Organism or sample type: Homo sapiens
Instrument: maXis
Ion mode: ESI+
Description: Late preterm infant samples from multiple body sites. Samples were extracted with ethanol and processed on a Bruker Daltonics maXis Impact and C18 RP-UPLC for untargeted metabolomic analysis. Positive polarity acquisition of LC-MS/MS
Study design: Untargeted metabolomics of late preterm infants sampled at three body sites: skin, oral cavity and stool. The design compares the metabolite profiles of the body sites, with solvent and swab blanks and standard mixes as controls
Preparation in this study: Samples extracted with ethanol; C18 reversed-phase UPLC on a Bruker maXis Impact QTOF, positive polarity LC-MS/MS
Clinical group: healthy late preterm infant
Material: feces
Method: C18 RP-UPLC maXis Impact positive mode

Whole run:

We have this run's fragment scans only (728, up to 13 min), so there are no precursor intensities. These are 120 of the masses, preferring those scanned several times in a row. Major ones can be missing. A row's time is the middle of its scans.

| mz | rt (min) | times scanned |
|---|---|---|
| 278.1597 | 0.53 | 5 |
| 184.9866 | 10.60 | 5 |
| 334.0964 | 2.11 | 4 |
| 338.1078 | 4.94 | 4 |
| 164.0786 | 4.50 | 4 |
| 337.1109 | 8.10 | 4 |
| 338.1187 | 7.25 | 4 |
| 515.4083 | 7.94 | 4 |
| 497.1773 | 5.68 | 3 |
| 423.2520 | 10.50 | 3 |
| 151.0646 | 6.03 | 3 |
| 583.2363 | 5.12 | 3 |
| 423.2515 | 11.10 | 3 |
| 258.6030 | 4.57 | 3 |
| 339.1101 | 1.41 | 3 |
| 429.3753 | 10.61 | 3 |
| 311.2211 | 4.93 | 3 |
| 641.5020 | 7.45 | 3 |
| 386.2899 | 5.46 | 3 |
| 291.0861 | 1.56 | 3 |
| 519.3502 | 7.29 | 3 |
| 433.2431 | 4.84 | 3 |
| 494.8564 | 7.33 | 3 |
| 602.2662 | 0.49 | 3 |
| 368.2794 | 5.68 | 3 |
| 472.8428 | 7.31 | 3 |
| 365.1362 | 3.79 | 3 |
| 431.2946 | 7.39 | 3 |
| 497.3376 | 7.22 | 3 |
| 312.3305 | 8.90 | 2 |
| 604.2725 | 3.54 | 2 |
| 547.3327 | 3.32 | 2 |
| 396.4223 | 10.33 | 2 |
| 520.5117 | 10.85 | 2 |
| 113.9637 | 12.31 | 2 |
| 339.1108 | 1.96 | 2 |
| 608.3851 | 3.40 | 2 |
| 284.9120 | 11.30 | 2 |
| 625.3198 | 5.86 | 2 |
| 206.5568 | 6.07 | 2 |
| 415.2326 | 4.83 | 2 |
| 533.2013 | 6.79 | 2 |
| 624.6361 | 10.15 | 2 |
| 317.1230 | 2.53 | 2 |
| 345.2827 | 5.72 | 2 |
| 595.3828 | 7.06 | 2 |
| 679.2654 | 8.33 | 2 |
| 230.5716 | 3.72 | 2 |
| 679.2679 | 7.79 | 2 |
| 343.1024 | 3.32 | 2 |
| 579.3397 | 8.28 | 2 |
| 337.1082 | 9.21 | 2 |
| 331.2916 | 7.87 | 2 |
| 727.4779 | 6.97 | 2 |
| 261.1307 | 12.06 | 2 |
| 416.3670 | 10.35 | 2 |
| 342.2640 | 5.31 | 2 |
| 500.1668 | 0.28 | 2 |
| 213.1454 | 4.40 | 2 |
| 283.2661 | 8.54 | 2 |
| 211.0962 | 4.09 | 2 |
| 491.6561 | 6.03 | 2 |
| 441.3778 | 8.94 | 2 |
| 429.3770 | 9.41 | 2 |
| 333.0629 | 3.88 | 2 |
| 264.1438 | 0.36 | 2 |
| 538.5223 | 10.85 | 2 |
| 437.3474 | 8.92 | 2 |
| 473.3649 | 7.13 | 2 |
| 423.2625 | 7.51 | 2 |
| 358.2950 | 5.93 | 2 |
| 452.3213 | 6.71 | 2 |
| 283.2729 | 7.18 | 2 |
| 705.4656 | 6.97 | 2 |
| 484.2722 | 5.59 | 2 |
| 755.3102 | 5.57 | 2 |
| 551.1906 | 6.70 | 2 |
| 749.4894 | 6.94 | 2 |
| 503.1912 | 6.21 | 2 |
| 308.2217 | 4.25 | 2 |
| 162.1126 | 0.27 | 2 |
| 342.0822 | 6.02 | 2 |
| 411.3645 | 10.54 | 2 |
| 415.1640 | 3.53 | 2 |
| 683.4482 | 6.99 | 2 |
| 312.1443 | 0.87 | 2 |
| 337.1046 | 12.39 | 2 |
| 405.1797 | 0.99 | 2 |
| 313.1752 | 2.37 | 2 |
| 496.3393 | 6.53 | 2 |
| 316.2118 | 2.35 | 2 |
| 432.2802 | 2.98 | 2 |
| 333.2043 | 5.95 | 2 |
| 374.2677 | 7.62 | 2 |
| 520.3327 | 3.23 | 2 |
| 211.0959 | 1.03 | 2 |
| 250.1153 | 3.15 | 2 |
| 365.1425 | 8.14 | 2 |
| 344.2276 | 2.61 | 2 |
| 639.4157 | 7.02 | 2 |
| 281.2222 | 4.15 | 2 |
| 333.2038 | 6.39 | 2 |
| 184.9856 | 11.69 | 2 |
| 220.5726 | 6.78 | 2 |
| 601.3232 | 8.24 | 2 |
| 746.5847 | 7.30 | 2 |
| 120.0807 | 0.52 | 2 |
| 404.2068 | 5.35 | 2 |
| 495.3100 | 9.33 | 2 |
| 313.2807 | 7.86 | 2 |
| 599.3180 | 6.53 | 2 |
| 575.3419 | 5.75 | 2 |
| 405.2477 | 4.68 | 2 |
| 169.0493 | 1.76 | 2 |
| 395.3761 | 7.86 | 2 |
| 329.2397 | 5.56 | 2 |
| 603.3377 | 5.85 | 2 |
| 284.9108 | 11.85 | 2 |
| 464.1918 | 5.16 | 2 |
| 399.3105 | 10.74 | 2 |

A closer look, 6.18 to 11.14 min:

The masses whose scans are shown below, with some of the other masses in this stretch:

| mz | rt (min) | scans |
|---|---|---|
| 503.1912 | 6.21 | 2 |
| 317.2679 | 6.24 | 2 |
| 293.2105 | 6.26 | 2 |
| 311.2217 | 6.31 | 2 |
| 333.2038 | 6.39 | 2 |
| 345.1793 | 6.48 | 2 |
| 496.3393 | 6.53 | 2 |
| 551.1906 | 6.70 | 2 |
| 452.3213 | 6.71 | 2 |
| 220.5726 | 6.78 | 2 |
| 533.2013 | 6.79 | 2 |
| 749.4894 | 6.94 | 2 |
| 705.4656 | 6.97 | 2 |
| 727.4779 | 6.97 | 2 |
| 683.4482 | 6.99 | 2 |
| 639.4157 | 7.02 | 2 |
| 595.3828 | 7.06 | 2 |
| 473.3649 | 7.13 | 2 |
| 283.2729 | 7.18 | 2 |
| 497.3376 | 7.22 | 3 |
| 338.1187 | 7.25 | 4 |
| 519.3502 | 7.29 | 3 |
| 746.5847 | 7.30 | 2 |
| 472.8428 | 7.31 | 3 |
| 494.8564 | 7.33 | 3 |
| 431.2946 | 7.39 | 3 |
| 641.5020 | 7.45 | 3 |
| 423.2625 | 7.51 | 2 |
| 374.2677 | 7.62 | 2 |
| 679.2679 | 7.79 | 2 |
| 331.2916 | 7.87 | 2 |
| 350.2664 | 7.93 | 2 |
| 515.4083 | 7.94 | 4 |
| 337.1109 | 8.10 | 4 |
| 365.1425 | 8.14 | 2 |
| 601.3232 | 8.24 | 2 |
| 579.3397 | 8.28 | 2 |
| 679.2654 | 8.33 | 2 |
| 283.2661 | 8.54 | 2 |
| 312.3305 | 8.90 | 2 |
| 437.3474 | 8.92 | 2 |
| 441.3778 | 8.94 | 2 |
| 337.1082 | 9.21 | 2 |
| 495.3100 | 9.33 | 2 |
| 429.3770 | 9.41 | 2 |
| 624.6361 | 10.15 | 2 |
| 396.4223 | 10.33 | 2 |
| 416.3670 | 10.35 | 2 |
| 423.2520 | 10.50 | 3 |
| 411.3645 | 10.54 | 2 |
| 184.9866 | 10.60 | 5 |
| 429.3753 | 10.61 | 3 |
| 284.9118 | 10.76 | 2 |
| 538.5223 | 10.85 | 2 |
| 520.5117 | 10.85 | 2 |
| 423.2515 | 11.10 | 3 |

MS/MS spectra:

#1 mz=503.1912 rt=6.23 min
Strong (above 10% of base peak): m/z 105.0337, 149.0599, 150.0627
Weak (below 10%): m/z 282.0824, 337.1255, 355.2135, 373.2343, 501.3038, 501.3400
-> Likely formula C26H30O10 ([M+H]+, ion C26H31O10+). This scan alone may not settle the call. (p = 0.73).
Annotated peaks: 149.0599 = C9H9O2+ | 105.0337 = C7H5O+
Possible structures for C26H30O10 [M+H]+ (probability): O=C(CCC(=O)OCCOCCOC(=O)c1ccccc1)OCCOCCOC(=O)c1ccccc1 (in silico), p=0.11 | something else, p=0.89

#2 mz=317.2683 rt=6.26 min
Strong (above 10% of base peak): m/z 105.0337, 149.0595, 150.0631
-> Likely formula C18H36O4 ([M+H]+, ion C18H37O4+).

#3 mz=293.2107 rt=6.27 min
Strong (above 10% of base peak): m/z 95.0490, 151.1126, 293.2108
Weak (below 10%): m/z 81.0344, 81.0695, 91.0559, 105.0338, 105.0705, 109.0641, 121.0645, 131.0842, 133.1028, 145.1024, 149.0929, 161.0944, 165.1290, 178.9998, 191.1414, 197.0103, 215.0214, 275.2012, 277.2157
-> The ion is C18H29O3+. This scan alone may not settle the call. (p = 0.97).
Annotated peaks: 293.2108 = C18H29O3+ (precursor) | 275.2012 = C18H27O2+ (H2O lost) | 151.1126 = C10H15O+ | 121.0645 = C8H9O+ | 109.0641 = C7H9O+ | 105.0705 = C8H9+ | 105.0338 = C7H5O+ | 95.0490 = C6H7O+ | 81.0695 = C6H9+ | 81.0344 = C5H5O+
Possible structures for C18H28O3 [M+H]+ (probability): FA 18:4+1O, CCC=CCC1C(=O)C=CC1CCCCCCCC(=O)O, p=0.06 | 8-[5-[(E)-hex-1-enyl]furan-2-yl]octanoic acid, CCCCC=Cc1ccc(CCCCCCCC(=O)O)o1, p=0.05 | something else, p=0.89

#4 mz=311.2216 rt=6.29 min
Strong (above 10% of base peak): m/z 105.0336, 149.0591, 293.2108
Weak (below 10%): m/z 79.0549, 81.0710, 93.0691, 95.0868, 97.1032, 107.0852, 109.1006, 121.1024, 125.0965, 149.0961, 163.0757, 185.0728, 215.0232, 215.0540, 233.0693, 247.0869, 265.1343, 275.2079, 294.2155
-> Likely formula C18H30O4 ([M+H]+, ion C18H31O4+). (p = 0.88).
Annotated peaks: 293.2108 = C18H29O3+ (H2O lost) | 149.0591 = C9H9O2+ | 109.1006 = C8H13+ | 107.0852 = C8H11+ | 105.0336 = C7H5O+

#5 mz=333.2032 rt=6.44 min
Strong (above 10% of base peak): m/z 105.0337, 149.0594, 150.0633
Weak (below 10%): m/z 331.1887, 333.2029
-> Comes out with scan 4, and the two masses fit one molecule, C18H30O4, as [M+H]+ there and [M+Na]+ here. The ion is then C18H30NaO4+.
Annotated peaks: 333.2029 = C18H30NaO4+ (precursor) | 149.0594 = C9H9O2+ | 105.0337 = C7H5O+

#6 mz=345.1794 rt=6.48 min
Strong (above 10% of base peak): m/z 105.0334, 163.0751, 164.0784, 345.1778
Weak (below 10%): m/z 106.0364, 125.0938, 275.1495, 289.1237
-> Likely formula C15H31O5P ([M+Na]+, ion C15H31NaO5P+). (p = 0.72). Likely class: Organic phosphonic acids and derivatives. This scan alone may not settle the call.
Annotated peaks: 345.1778 = C15H31NaO5P+ (precursor) | 163.0751 = C10H11O2+ | 105.0334 = C7H5O+
Possible structures for C15H31O5P [M+Na]+ (probability): butyl 3-dibutoxyphosphorylpropanoate, CCCCOC(=O)CCP(=O)(OCCCC)OCCCC, p=0.33 | butyl 2-dibutoxyphosphorylpropanoate, CCCCOC(=O)C(C)P(=O)(OCCCC)OCCCC, p=0.05 | something else, p=0.62

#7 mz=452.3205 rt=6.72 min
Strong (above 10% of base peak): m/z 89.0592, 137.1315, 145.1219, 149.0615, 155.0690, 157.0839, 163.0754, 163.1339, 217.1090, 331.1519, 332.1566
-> The ion is C22H46NO8+. This scan alone may not settle the call.

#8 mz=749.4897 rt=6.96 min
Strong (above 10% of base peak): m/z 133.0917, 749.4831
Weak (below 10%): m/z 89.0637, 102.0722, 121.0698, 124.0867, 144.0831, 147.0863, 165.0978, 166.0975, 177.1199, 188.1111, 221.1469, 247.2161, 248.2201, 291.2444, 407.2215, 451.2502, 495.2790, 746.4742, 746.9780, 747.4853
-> Low-mass fragments fit 166.0975 C8H12N3O+, 124.0867 C6H10N3+. No formula scored well. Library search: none.

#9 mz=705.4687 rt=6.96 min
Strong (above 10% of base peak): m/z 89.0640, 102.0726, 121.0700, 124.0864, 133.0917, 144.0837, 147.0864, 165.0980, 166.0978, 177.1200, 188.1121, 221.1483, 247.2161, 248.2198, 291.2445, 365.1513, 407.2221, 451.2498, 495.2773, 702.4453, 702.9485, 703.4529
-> Low-mass fragments fit 166.0978 C8H12N3O+, 124.0864 C6H10N3+. No formula scored well. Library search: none.

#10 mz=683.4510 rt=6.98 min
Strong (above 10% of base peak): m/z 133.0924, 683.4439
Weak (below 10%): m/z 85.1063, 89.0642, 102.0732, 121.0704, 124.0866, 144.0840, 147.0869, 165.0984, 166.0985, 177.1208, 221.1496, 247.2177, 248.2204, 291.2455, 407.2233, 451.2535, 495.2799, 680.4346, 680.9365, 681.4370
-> Low-mass fragments fit 124.0866 C6H10N3+. No formula scored well. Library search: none.

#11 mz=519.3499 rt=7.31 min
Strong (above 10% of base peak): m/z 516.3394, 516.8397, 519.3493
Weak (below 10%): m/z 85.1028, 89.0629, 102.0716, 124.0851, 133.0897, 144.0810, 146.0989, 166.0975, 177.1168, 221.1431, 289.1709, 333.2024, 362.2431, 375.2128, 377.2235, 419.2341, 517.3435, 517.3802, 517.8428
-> Low-mass fragments fit 166.0975 C8H12N3O+, 144.0810 C10H10N+. No formula scored well. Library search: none.

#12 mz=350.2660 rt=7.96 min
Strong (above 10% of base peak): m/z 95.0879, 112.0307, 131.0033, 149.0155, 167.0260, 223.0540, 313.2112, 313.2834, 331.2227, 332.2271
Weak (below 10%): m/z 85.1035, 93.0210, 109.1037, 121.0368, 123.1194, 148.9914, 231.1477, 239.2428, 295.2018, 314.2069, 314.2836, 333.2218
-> Best ion formula, uncertain: C19H37NNaO3+. Another ion of the same compound would help confirm this. Some main peaks are unassigned, so the spectrum may be mixed.

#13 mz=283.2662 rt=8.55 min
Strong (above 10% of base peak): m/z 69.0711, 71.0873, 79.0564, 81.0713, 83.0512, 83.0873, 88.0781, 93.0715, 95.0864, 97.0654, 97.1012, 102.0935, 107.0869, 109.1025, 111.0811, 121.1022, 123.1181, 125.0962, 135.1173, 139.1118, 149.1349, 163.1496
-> No formula scored well. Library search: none.

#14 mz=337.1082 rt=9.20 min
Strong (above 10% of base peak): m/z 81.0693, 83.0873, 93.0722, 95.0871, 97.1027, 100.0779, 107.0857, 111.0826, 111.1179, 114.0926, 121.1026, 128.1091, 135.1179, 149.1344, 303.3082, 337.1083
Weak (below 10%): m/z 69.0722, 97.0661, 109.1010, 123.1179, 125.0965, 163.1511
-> Low-mass fragments fit 125.0965 C8H13O+, 109.1010 C8H13+, 107.0857 C8H11+, 81.0693 C6H9+. No formula scored well. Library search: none.

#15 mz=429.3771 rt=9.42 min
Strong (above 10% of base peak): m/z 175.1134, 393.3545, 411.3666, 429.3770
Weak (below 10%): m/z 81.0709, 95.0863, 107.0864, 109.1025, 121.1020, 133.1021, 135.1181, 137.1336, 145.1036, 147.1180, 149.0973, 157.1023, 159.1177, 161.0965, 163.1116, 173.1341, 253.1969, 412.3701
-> Neutral losses: H2O to 411.3666. Low-mass fragments fit 163.1116 C11H15O+. No formula scored well. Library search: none.

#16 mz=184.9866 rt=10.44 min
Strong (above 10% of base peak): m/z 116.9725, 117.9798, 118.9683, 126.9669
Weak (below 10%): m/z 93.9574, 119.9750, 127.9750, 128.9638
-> Likely inorganic or metal-containing ion. (p = 0.80)

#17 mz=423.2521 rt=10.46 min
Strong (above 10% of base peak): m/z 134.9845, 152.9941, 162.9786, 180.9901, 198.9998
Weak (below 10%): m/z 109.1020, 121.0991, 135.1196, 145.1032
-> Tentatively dibutyl 2-dibutoxyphosphorylbutanedioate, CCCCOC(=O)CC(C(=O)OCCCC)P(=O)(OCCCC)OCCCC (C20H39O7P, [M+H]+). (p = 0.63). Likely class: Organic phosphonic acids and derivatives.
Annotated peaks: 198.9998 = C4H8O7P+ | 180.9901 = C4H6O6P+ | 162.9786 = C4H4O5P+ | 152.9941 = C3H6O5P+ | 134.9845 = C3H4O4P+ | 109.1020 = C8H13+
Possible structures for C20H39O7P [M+H]+ (probability): dibutyl 2-dibutoxyphosphorylbutanedioate, CCCCOC(=O)CC(C(=O)OCCCC)P(=O)(OCCCC)OCCCC, p=0.63 | something else, p=0.37

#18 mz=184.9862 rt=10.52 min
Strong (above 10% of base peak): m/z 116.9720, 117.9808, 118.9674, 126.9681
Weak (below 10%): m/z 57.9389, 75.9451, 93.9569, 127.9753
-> Likely inorganic or metal-containing ion. (p = 0.80)

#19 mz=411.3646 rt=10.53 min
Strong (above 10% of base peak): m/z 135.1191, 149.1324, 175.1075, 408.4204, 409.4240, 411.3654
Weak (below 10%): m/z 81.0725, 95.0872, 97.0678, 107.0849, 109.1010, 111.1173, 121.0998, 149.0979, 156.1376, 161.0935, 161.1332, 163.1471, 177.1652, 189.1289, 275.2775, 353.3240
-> Low-mass fragments fit 149.1324 C11H17+, 111.1173 C8H15+, 109.1010 C8H13+, 107.0849 C8H11+. No formula scored well. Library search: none.

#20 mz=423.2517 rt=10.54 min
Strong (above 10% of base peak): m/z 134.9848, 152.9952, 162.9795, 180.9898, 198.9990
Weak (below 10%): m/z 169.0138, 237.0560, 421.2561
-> Tentatively dibutyl 2-dibutoxyphosphorylbutanedioate, CCCCOC(=O)CC(C(=O)OCCCC)P(=O)(OCCCC)OCCCC (C20H39O7P, [M+H]+). (p = 0.64).
Annotated peaks: 180.9898 = C4H6O6P+ | 162.9795 = C4H4O5P+ | 152.9952 = C3H6O5P+ | 134.9848 = C3H4O4P+
Possible structures for C20H39O7P [M+H]+ (probability): dibutyl 2-dibutoxyphosphorylbutanedioate, CCCCOC(=O)CC(C(=O)OCCCC)P(=O)(OCCCC)OCCCC, p=0.64 | something else, p=0.36

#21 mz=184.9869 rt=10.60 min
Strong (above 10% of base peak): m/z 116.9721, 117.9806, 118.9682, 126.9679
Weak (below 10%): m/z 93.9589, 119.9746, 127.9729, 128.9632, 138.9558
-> Likely inorganic or metal-containing ion. (p = 0.80)

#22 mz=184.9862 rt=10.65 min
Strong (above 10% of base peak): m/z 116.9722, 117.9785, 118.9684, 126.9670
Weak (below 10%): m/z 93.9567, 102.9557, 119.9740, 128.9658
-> Likely inorganic or metal-containing ion. (p = 0.80)

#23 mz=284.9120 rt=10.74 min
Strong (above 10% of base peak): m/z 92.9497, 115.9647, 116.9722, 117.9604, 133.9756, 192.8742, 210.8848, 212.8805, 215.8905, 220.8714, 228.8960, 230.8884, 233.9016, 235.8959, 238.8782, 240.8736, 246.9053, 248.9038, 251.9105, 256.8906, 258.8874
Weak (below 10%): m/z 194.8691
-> Likely inorganic or metal-containing ion. (p = 0.80)

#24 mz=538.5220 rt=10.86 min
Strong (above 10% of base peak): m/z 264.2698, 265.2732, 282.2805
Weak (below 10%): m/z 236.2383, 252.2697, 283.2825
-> The ion is C34H68NO3+.

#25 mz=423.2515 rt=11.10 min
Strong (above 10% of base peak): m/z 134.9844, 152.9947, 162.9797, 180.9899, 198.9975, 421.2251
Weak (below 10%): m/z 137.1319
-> Tentatively dibutyl 2-dibutoxyphosphorylbutanedioate, CCCCOC(=O)CC(C(=O)OCCCC)P(=O)(OCCCC)OCCCC (C20H39O7P, [M+H]+). (p = 0.63). Likely class: Organic phosphonic acids and derivatives.
Annotated peaks: 180.9899 = C4H6O6P+ | 162.9797 = C4H4O5P+ | 152.9947 = C3H6O5P+ | 137.1319 = C10H17+ | 134.9844 = C3H4O4P+
Possible structures for C20H39O7P [M+H]+ (probability): dibutyl 2-dibutoxyphosphorylbutanedioate, CCCCOC(=O)CC(C(=O)OCCCC)P(=O)(OCCCC)OCCCC, p=0.63 | something else, p=0.37

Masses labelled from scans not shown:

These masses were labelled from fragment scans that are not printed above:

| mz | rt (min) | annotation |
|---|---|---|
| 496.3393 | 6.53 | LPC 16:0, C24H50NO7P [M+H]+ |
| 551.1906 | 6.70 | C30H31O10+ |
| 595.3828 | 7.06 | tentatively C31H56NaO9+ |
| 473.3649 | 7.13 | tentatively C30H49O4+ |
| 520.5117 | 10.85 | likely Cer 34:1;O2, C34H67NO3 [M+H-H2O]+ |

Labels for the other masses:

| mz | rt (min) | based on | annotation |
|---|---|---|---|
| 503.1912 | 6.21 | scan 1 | probably C26H30O10 [M+H]+ |
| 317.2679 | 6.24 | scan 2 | probably C18H36O4 [M+H]+ |
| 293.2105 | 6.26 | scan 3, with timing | probably [M+H-H2O]+ of the molecule that gives 311.2217 (C18H30O4) |
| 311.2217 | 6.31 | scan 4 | probably C18H30O4 [M+H]+ |
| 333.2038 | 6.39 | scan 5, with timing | probably [M+Na]+ of the molecule that gives 311.2217 (C18H30O4) |
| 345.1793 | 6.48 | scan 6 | probably C15H31O5P [M+Na]+ |
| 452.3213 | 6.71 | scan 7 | probably C22H46NO8+ |
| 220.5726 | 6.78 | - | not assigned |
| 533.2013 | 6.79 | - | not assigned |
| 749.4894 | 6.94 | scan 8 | not assigned |
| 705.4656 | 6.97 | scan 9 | not assigned |
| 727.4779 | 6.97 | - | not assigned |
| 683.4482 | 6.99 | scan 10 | not assigned |
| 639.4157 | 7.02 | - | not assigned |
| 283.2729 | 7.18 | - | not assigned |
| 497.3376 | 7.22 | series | likely a PEG-type polymer or detergent, in a series with steps of C2H4O |
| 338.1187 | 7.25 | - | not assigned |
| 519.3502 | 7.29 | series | likely a PEG-type polymer or detergent, in a series with steps of C2H4O |
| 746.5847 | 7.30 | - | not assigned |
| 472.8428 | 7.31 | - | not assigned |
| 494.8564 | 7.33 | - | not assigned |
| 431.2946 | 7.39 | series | likely a PEG-type polymer or detergent, in a series with steps of C2H4O |
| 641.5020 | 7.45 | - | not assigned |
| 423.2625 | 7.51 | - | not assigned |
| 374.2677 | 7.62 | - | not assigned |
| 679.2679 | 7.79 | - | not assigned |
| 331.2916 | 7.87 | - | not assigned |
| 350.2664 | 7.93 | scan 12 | tentatively C19H37NNaO3+ (the spectrum may be mixed) |
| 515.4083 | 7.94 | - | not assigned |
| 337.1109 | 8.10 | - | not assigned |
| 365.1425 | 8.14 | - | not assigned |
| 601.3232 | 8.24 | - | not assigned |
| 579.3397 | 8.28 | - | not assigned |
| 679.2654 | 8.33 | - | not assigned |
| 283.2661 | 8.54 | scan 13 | not assigned |
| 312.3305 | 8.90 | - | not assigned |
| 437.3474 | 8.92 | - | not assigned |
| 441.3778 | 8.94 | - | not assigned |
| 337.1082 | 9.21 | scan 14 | not assigned |
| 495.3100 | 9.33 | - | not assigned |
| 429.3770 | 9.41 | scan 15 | not assigned |
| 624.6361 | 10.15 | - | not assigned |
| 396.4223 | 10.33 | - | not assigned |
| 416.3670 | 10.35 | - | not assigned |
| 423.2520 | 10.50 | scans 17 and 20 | tentatively dibutyl 2-dibutoxyphosphorylbutanedioate, C20H39O7P [M+H]+, usually a lab contaminant |
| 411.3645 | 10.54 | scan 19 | not assigned |
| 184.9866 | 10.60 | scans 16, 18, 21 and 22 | probably an inorganic or metal-containing ion |
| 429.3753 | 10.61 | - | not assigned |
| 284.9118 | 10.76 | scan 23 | probably an inorganic or metal-containing ion |
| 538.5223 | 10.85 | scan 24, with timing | probably [M+H]+ of the molecule that gives 520.5117 (likely Cer 34:1;O2) |
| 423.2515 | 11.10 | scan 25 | tentatively dibutyl 2-dibutoxyphosphorylbutanedioate, C20H39O7P [M+H]+, usually a lab contaminant |

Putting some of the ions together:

- At 6.31 min, 3 masses probably come from one molecule, C18H30O4: 311.2217 [M+H]+, 333.2038 [M+Na]+ and 293.2105 [M+H-H2O]+.
- At 10.85 min, 2 masses probably come from one molecule, likely Cer 34:1;O2 (C34H67NO3): 520.5117 [M+H-H2O]+ and 538.5223 [M+H]+.